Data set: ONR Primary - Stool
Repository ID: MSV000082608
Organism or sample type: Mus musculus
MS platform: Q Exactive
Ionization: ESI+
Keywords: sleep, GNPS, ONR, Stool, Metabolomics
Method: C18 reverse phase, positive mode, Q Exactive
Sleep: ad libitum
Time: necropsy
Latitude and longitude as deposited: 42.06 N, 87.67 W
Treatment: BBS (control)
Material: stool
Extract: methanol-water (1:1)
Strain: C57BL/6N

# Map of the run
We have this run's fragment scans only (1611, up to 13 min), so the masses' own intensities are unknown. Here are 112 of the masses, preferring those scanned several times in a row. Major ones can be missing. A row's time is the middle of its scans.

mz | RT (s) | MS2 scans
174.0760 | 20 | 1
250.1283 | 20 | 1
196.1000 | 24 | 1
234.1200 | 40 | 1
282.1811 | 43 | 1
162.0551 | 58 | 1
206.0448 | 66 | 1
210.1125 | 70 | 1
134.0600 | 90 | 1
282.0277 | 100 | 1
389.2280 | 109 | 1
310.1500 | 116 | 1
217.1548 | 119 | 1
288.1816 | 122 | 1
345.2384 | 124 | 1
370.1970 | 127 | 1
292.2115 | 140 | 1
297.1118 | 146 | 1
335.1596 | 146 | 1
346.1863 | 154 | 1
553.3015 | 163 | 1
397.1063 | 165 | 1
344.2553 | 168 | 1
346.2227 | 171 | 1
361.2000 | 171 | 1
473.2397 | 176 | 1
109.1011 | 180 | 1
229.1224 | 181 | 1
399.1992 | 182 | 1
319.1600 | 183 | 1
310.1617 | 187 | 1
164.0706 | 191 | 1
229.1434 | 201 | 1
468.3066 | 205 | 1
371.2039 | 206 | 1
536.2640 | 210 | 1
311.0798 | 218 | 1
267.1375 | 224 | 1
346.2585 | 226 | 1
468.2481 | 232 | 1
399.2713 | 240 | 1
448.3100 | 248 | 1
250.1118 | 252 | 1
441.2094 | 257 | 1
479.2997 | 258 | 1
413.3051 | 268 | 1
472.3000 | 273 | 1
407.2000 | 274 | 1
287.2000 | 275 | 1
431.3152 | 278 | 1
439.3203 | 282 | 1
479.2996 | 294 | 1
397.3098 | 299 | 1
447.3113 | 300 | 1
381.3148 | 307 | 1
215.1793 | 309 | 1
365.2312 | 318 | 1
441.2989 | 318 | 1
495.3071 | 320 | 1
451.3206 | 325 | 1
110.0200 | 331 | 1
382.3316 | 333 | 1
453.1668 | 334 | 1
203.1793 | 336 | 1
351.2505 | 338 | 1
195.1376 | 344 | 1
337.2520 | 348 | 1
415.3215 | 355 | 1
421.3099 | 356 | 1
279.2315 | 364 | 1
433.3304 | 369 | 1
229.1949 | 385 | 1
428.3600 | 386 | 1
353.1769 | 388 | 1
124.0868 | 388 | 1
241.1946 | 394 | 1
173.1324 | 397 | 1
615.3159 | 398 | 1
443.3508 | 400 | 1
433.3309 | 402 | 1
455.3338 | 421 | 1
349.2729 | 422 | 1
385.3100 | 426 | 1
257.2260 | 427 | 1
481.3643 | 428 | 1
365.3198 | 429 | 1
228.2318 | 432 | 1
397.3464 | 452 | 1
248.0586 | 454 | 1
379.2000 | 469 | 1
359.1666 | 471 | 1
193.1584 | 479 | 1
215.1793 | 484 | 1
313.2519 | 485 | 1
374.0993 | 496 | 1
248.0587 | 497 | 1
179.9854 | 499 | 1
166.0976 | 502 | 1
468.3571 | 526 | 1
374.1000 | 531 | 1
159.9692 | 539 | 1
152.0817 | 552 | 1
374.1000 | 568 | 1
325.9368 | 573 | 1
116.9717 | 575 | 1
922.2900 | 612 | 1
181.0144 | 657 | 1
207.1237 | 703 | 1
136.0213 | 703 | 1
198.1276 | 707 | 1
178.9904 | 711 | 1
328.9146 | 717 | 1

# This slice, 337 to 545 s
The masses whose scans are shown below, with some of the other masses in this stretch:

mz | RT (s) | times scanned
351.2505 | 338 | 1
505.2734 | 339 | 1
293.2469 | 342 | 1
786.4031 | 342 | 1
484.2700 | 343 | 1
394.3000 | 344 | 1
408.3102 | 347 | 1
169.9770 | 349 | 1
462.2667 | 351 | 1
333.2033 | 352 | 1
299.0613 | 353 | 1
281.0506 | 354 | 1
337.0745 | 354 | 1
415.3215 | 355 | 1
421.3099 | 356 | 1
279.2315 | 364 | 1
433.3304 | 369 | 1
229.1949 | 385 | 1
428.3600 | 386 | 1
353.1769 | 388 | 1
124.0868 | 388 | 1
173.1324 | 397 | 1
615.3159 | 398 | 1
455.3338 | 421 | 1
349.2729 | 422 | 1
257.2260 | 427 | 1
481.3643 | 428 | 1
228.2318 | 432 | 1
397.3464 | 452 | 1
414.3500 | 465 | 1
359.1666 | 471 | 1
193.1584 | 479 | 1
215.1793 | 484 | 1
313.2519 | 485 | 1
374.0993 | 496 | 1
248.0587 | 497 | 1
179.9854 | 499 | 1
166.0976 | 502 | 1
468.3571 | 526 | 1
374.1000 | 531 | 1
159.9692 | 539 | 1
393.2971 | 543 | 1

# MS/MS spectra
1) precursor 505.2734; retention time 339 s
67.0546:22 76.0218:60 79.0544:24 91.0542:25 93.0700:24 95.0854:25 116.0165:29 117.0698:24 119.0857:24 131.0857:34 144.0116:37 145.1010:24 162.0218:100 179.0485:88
Best ion formula, uncertain: C27H41N2O5S+. Estimated probability 0.64.
Peaks: 67.0546 = C5H7+; 76.0218 = C2H6NS+; 79.0544 = C6H7+; 91.0542 = C7H7+; 93.0700 = C7H9+; 95.0854 = C7H11+; 116.0165 = C4H6NOS+; 117.0698 = C9H9+; 119.0857 = C9H11+; 131.0857 = C10H11+; 144.0116 = C5H6NO2S+; 145.1010 = C11H13+; 162.0218 = C5H8NO3S+

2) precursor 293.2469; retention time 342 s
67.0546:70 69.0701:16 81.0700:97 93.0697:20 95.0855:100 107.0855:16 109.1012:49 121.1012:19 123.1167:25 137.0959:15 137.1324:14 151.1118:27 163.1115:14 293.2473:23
A weak lead: FA 18:3 methyl ester, C19H32O2, [M+H]+. Estimated probability 0.84.
Peaks: 67.0546 = C5H7+; 69.0701 = C5H9+; 81.0700 = C6H9+; 93.0697 = C7H9+; 95.0855 = C7H11+; 107.0855 = C8H11+; 109.1012 = C8H13+; 121.1012 = C9H13+; 123.1167 = C9H15+; 137.0959 = C9H13O+; 137.1324 = C10H17+; 151.1118 = C10H15O+; 163.1115 = C11H15O+; 293.2473 = C19H33O2+ precursor

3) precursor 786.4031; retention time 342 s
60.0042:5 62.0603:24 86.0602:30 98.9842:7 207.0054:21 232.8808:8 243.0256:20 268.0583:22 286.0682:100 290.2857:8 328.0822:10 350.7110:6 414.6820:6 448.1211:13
Low-mass fragments fit 86.0602 C4H8NO+, 62.0603 C2H8NO+. No confident formula. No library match.

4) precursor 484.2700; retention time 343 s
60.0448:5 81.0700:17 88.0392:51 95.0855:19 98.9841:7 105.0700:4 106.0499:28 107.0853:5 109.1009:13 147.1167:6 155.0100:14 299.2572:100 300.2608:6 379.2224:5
Low-mass fragments fit 147.1167 C11H15+, 109.1009 C8H13+, 107.0853 C8H11+, 106.0499 C3H8NO3+, 95.0855 C7H11+, 88.0392 C3H6NO2+, 81.0700 C6H9+. No confident formula. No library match.

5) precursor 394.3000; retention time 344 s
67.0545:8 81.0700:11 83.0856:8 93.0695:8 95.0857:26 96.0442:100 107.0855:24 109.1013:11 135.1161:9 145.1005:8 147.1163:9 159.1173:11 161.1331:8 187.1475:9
Low-mass fragments fit 161.1331 C12H17+, 159.1173 C12H15+, 147.1163 C11H15+, 145.1005 C11H13+, 135.1161 C10H15+, 109.1013 C8H13+, 107.0855 C8H11+, 96.0442 C5H6NO+, 95.0857 C7H11+, 93.0695 C7H9+, 83.0856 C6H11+, 81.0700 C6H9+, 67.0545 C5H7+. No confident formula. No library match.

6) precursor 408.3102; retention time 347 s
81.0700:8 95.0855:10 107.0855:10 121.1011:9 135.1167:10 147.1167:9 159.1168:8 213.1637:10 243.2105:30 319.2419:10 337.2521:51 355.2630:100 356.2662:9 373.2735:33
[M+NH4]+ of C24H38O4; a weak lead is 7alpha-hydroxy-3-oxo-5beta-cholan-24-oate, CC(CCC(=O)O)C1CCC2C3C(O)CC4CC(=O)CCC4(C)C3CCC12C or something close to it. Estimated probability 0.67.
Peaks: 81.0700 = C6H9+; 95.0855 = C7H11+; 107.0855 = C8H11+; 121.1011 = C9H13+; 135.1167 = C10H15+; 147.1167 = C11H15+; 159.1168 = C12H15+; 213.1637 = C16H21+; 243.2105 = C18H27+; 319.2419 = C24H31+; 337.2521 = C24H33O+; 355.2630 = C24H35O2+; 373.2735 = C24H37O3+

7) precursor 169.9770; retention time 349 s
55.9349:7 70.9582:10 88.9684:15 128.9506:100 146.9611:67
Reads as inorganic or metal-containing ion. Estimated probability 0.80.

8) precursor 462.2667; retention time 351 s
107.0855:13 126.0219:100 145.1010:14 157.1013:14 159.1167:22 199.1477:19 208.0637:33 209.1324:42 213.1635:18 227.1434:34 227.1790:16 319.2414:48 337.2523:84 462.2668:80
Best ion formula, uncertain: C26H40NO4S+. Estimated probability 0.64.
Peaks: 107.0855 = C8H11+; 126.0219 = C2H8NO3S+; 145.1010 = C11H13+; 157.1013 = C12H13+; 159.1167 = C12H15+; 199.1477 = C15H19+; 208.0637 = C7H14NO4S+; 209.1324 = C16H17+; 213.1635 = C16H21+; 227.1434 = C16H19O+; 227.1790 = C17H23+; 319.2414 = C24H31+; 337.2523 = C24H33O+; 462.2668 = C26H40NO4S+ precursor

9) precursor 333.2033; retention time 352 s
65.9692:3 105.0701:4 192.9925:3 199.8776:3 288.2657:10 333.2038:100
Best ion formula, uncertain: C18H30NaO4+. A better scan would help confirm this.

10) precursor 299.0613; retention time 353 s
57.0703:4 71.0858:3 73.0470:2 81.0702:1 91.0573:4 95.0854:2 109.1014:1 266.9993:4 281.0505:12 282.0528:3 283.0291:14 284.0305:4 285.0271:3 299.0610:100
Reads as metal adduct ion. Estimated probability 0.75.

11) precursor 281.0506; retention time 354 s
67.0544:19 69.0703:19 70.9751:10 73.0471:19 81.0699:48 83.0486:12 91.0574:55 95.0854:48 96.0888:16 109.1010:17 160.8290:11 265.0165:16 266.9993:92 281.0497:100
Reads as siloxane background ion. A better scan would help confirm this. Estimated probability 0.93.

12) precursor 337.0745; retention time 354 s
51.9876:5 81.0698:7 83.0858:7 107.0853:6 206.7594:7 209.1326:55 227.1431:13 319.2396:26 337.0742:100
Low-mass fragments fit 107.0853 C8H11+, 83.0858 C6H11+, 81.0698 C6H9+. No confident formula. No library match.

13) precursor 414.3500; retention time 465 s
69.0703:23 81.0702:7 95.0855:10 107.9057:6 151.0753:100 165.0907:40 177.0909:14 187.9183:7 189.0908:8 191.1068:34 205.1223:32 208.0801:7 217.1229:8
Low-mass fragments fit 95.0855 C7H11+, 81.0702 C6H9+, 69.0703 C5H9+. No confident formula. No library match.

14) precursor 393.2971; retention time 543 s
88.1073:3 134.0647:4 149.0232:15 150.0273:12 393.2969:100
Best ion formula, uncertain: C22H42NaO4+.

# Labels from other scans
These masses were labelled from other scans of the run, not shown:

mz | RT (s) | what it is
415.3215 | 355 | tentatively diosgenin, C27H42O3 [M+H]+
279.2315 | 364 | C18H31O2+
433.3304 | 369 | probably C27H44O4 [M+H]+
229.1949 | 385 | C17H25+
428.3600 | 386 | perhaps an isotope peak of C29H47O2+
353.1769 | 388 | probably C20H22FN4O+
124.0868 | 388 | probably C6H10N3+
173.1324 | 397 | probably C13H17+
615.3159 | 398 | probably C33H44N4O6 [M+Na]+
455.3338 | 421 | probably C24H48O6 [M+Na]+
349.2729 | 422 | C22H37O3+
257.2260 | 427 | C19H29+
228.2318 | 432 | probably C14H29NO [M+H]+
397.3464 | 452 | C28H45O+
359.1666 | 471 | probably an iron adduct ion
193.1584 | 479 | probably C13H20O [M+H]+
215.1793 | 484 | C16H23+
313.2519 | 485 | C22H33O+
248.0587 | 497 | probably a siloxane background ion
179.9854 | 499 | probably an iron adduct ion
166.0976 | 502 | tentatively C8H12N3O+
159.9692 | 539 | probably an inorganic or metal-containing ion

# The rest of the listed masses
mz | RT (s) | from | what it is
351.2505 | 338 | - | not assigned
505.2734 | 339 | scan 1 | tentatively C27H41N2O5S+
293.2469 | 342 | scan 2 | tentatively FA 18:3 methyl ester, C19H32O2 [M+H]+
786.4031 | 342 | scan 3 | not assigned
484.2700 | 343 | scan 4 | not assigned
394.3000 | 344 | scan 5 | not assigned
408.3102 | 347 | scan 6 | tentatively 7alpha-hydroxy-3-oxo-5beta-cholan-24-oate or an isomer, C24H38O4 [M+NH4]+
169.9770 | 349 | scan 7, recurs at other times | probably an inorganic or metal-containing ion (perhaps background, or a peak's tail)
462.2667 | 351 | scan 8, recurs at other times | tentatively C26H40NO4S+ (perhaps background, or a peak's tail)
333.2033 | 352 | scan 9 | tentatively C18H30NaO4+
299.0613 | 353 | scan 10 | probably a metal adduct ion
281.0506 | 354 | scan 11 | probably a siloxane background ion
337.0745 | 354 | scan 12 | not assigned
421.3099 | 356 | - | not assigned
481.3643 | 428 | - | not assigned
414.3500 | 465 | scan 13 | not assigned
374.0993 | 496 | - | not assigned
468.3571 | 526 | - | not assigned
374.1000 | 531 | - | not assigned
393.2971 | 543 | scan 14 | tentatively C22H42NaO4+